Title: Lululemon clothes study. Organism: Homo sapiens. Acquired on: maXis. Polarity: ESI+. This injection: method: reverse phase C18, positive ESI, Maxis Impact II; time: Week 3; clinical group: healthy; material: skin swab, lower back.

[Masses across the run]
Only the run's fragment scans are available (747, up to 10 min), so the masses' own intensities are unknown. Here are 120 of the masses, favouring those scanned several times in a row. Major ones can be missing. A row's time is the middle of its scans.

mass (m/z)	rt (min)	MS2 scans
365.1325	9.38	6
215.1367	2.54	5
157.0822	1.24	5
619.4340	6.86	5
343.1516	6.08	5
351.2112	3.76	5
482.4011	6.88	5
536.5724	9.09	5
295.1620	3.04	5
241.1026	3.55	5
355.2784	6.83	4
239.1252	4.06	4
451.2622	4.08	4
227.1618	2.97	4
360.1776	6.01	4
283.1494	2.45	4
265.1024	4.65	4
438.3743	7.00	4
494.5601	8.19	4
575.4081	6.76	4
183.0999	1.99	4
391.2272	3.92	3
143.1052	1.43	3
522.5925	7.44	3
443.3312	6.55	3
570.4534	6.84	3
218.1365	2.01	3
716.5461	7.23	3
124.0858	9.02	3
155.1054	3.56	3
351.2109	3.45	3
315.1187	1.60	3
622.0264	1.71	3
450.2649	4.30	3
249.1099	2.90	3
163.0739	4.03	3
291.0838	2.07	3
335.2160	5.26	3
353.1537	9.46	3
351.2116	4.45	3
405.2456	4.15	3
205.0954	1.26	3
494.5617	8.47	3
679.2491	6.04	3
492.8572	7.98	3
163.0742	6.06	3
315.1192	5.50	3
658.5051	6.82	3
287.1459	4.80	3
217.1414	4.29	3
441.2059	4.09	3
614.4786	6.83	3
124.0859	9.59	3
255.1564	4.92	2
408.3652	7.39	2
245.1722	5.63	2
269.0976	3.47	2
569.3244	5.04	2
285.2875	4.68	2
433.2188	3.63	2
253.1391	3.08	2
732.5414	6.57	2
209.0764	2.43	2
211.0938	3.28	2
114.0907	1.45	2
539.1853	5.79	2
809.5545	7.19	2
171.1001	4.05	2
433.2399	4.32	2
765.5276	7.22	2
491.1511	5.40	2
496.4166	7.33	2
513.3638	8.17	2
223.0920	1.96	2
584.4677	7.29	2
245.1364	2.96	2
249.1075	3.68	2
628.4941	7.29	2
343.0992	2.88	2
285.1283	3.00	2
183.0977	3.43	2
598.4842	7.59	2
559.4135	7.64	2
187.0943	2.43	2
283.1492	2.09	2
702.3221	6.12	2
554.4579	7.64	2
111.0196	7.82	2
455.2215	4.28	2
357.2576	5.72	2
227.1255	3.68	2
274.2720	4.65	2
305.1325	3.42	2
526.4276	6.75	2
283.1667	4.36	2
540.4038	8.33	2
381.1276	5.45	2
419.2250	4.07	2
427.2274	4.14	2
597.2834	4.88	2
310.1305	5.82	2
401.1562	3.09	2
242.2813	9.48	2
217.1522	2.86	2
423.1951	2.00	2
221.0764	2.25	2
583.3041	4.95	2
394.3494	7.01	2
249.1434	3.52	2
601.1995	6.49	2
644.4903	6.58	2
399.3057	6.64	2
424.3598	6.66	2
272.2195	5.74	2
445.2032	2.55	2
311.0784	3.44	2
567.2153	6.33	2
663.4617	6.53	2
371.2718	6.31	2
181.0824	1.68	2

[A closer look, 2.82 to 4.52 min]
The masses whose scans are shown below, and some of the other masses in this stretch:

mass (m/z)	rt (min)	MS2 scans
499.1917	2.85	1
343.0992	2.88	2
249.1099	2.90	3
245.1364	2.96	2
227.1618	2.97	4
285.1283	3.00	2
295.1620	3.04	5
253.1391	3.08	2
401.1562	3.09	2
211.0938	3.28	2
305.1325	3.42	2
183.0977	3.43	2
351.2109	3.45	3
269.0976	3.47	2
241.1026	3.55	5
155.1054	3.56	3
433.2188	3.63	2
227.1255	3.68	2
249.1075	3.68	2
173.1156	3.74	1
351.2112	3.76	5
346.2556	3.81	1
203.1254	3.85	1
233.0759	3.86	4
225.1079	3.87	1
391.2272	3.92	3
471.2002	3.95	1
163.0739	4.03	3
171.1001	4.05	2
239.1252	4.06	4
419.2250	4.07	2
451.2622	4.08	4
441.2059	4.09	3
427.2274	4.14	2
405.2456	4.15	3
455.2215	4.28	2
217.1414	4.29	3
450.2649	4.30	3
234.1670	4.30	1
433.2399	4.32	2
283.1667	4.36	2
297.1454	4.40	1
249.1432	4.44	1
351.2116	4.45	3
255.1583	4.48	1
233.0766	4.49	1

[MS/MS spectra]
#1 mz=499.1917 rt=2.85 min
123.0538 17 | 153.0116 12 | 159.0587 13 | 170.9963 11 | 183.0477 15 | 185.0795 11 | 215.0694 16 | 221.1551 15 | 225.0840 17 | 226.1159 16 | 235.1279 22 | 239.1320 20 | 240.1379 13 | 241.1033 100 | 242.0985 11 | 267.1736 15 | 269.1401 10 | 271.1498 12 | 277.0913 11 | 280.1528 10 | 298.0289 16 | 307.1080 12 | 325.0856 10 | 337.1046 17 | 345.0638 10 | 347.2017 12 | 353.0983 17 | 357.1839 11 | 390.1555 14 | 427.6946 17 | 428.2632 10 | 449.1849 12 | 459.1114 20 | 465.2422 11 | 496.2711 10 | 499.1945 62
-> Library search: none. Tentative formulas, best first: C26H32ClN4O2S+ 0.11.

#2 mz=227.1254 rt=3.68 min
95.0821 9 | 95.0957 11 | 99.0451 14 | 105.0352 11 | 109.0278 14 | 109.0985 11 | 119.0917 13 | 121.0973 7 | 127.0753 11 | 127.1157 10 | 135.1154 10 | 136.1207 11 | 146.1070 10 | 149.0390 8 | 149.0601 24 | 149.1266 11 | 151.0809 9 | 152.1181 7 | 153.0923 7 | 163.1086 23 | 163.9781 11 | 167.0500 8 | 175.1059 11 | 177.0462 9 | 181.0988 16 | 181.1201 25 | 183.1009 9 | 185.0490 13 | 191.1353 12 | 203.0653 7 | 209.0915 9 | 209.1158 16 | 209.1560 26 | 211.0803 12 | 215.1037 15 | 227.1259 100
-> Composition C12H19O4+; not identified further. A better scan would help confirm this. Some main peaks are unassigned, so the spectrum may be mixed.

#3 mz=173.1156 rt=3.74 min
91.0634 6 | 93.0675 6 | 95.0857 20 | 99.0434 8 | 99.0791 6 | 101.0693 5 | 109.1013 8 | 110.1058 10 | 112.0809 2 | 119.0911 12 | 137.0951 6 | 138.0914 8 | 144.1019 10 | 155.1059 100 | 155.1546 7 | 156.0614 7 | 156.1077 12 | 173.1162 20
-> C9H17O3+; most likely C9H16O3 as [M+H]+. No structure assigned. A better scan would help confirm this. Estimated probability 0.85.
Peaks: 95.0857 C7H11+ | 99.0434 C5H7O2+ | 99.0791 C6H11O+ | 109.1013 C8H13+ | 137.0951 C9H13O+ | 155.1059 C9H15O2+ | 173.1162 C9H17O3+ (precursor)
Ranked candidates for C9H16O3 [M+H]+: 4-oxononanoic acid, CCCCCC(=O)CCC(=O)O, p=0.16 | 6-(2-hydroxybutyl)oxan-2-one, CCC(O)CC1CCCC(=O)O1, p=0.05 | not listed, p=0.79

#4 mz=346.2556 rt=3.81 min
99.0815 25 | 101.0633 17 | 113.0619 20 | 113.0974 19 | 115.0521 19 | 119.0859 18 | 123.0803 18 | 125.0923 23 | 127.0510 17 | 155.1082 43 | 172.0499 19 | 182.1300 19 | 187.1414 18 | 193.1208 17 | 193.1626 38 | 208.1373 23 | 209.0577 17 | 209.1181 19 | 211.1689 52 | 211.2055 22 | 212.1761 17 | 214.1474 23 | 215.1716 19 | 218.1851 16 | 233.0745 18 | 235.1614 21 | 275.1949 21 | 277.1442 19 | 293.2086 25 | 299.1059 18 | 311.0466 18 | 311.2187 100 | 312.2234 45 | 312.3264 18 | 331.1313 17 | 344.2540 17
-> Tentative composition C18H36NO5+. A better scan would help confirm this. Some main peaks are unassigned, so the spectrum may be mixed.

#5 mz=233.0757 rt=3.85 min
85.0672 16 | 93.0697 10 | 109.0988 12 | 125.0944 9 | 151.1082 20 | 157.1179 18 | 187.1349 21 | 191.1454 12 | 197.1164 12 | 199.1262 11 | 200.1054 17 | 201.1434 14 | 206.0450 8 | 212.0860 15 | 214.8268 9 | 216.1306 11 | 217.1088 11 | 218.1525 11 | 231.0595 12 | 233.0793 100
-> Tentative composition C11H14NaO4+. Another ion of the same compound would help confirm this. Some main peaks are unassigned, so the spectrum may be mixed.

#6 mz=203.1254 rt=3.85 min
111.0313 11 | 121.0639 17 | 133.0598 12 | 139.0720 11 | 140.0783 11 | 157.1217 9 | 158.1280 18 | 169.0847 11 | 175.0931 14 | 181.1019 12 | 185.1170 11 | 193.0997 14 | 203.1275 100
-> Composition C10H19O4+; not identified further. A better scan would help confirm this.

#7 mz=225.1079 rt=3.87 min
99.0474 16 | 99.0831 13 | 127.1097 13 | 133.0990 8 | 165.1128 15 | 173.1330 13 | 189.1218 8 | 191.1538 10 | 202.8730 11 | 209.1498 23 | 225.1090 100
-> Tentative composition C10H18NaO4+. Another ion of the same compound would help confirm this.

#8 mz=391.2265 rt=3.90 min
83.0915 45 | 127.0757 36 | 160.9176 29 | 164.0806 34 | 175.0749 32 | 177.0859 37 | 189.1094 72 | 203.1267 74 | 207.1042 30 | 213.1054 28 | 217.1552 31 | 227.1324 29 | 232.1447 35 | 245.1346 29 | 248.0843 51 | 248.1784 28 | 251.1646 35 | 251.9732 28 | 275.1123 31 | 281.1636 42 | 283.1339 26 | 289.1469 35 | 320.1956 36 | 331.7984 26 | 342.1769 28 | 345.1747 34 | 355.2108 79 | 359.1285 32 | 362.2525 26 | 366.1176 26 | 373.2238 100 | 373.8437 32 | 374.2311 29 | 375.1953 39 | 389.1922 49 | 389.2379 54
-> Tentative composition C20H33F2O5+. A better scan would help confirm this.

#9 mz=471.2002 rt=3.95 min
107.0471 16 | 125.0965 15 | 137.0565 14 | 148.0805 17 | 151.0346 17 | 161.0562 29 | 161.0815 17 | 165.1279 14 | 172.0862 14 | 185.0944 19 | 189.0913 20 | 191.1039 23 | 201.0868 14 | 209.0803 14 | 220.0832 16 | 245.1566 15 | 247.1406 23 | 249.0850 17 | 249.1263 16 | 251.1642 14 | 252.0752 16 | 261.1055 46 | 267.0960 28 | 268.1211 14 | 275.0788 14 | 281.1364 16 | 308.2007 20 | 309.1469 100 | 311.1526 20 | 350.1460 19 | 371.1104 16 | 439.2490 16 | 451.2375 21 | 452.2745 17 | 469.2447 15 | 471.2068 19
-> Tentative composition C26H31O8+. A better scan would help confirm this. Some main peaks are unassigned, so the spectrum may be mixed.

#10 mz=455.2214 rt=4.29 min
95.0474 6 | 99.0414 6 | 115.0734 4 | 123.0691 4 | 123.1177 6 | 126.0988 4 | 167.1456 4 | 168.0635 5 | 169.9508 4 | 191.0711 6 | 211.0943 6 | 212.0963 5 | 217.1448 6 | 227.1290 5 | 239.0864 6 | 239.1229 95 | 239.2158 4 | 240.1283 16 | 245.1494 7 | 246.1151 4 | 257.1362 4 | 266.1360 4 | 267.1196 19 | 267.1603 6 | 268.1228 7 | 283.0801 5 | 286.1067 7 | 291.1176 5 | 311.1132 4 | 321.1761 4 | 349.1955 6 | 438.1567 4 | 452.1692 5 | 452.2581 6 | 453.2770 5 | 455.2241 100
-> Tentative composition C21H36NaO9+.
Peaks: 99.0414 C3H8NaO2+ | 123.1177 C9H15+ | 191.0711 C11H11O3+ | 217.1448 C11H21O4+ | 227.1290 C12H19O4+ | 239.1229 C11H20NaO4+ | 245.1494 C14H22NaO2+ | 267.1196 C12H20NaO5+ | 267.1603 C15H23O4+ | 283.0801 C11H16NaO7+ | 291.1176 C14H20NaO5+ | 311.1132 C13H20NaO7+ | 349.1955 C18H30NaO5+ | 455.2241 C21H36NaO9+ (precursor)

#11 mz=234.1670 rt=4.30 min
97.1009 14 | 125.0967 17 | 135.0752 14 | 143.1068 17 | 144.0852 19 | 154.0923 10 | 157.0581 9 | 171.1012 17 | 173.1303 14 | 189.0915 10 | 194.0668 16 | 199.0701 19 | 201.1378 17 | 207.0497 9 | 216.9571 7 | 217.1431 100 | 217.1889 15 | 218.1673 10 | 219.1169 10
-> [M+NH4]+ of C11H20O4; best candidate, uncertain: azelaic acid monoethyl ester, CCOC(=O)CCCCCCCC(=O)O. A better scan would help confirm this. Estimated probability 0.59.
Peaks: 97.1009 C7H13+ | 125.0967 C8H13O+ | 143.1068 C8H15O2+ | 171.1012 C9H15O3+ | 217.1431 C11H21O4+
Ranked candidates for C11H20O4 [M+NH4]+: azelaic acid monoethyl ester, CCOC(=O)CCCCCCCC(=O)O, p=0.59 | not listed, p=0.41

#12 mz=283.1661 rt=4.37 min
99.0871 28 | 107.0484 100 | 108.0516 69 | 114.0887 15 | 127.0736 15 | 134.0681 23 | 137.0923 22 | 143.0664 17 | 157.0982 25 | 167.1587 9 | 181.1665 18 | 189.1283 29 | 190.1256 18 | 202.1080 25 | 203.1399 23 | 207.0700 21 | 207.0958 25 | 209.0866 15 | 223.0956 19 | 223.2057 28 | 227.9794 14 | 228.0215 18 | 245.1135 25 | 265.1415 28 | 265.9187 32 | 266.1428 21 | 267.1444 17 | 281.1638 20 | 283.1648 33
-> Tentative composition C19H23O2+. A better scan would help confirm this. Some main peaks are unassigned, so the spectrum may be mixed.

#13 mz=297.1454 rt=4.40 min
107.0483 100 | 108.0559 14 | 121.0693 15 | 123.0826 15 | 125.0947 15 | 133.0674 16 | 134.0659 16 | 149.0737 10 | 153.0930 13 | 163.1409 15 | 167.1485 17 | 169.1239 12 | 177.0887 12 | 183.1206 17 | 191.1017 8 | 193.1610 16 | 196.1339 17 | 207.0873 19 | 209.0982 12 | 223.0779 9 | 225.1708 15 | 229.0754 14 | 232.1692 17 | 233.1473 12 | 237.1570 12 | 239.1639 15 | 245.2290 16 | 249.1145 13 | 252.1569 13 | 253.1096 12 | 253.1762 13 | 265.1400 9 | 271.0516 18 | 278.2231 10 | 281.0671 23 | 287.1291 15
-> Tentative composition C19H21O3+. A better scan would help confirm this. Some main peaks are unassigned, so the spectrum may be mixed.

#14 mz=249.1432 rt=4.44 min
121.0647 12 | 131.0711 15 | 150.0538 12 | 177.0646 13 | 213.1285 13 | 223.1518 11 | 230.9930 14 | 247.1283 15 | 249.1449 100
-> Tentative composition C13H22NaO3+. Another ion of the same compound would help confirm this.

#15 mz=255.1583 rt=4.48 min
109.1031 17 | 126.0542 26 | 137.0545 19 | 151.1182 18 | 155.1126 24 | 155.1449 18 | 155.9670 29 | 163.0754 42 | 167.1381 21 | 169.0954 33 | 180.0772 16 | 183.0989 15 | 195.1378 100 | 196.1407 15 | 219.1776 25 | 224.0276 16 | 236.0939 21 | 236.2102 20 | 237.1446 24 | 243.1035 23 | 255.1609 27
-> Tentative composition C14H23O4+. A better scan would help confirm this. Some main peaks are unassigned, so the spectrum may be mixed.

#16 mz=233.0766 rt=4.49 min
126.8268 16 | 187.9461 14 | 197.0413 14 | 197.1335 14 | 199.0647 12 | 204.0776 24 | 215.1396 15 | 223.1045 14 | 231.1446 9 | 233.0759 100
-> Tentative composition C11H14NaO4+. Another ion of the same compound would help confirm this.

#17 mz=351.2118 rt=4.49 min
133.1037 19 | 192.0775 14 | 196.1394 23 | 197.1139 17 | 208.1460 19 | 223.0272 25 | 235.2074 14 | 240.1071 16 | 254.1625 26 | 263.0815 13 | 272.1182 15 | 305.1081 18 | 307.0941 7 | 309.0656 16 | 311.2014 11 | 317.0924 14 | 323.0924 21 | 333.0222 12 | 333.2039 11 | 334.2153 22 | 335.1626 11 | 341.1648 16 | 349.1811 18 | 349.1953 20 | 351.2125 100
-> Tentative composition C20H31O5+. A better scan would help confirm this. Some main peaks are unassigned, so the spectrum may be mixed.

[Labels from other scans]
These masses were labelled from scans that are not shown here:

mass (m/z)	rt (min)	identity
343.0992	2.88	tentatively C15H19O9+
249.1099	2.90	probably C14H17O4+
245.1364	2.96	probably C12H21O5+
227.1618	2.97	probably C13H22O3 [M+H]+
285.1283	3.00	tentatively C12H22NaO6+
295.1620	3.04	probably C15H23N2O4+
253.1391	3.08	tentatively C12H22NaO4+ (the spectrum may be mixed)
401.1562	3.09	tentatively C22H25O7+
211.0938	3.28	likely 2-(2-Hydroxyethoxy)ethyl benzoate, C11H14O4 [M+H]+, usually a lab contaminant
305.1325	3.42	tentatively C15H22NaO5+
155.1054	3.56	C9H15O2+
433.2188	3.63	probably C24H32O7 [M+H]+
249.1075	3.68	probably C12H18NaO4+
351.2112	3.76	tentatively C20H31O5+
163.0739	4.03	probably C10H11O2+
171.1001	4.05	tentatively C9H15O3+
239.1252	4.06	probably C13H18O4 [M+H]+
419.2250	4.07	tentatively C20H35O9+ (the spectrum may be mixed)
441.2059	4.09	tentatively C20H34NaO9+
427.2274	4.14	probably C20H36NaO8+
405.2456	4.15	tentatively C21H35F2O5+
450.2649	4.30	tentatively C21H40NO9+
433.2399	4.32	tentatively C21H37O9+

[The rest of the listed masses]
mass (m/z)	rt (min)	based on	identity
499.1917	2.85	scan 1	not assigned
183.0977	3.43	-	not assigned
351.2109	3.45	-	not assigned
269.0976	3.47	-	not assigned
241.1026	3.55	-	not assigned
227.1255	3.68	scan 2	probably C12H19O4+ (the spectrum may be mixed)
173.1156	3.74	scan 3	probably C9H16O3 [M+H]+
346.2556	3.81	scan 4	tentatively C18H36NO5+ (the spectrum may be mixed)
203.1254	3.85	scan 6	probably C10H19O4+
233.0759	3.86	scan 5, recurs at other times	tentatively C11H14NaO4+ (the spectrum may be mixed) (perhaps background, or a peak's tail)
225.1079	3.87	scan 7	tentatively C10H18NaO4+
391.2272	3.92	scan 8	tentatively C20H33F2O5+
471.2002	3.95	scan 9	tentatively C26H31O8+ (the spectrum may be mixed)
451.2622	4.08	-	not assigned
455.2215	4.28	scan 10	tentatively C21H36NaO9+
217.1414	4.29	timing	probably [M+H]+ of the molecule that gives 234.1670 (tentatively azelaic acid monoethyl ester)
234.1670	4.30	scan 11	tentatively azelaic acid monoethyl ester, C11H20O4 [M+NH4]+
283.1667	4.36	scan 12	tentatively C19H23O2+ (the spectrum may be mixed)
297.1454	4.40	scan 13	tentatively C19H21O3+ (the spectrum may be mixed)
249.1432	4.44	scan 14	tentatively C13H22NaO3+
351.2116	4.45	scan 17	tentatively C20H31O5+ (the spectrum may be mixed)
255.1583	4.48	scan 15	tentatively C14H23O4+ (the spectrum may be mixed)
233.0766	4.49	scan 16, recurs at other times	tentatively C11H14NaO4+ (perhaps background, or a peak's tail)

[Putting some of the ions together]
- At 4.30 min, 2 masses probably come from one molecule, tentatively azelaic acid monoethyl ester (C11H20O4): 234.1670 [M+NH4]+ and 217.1414 [M+H]+.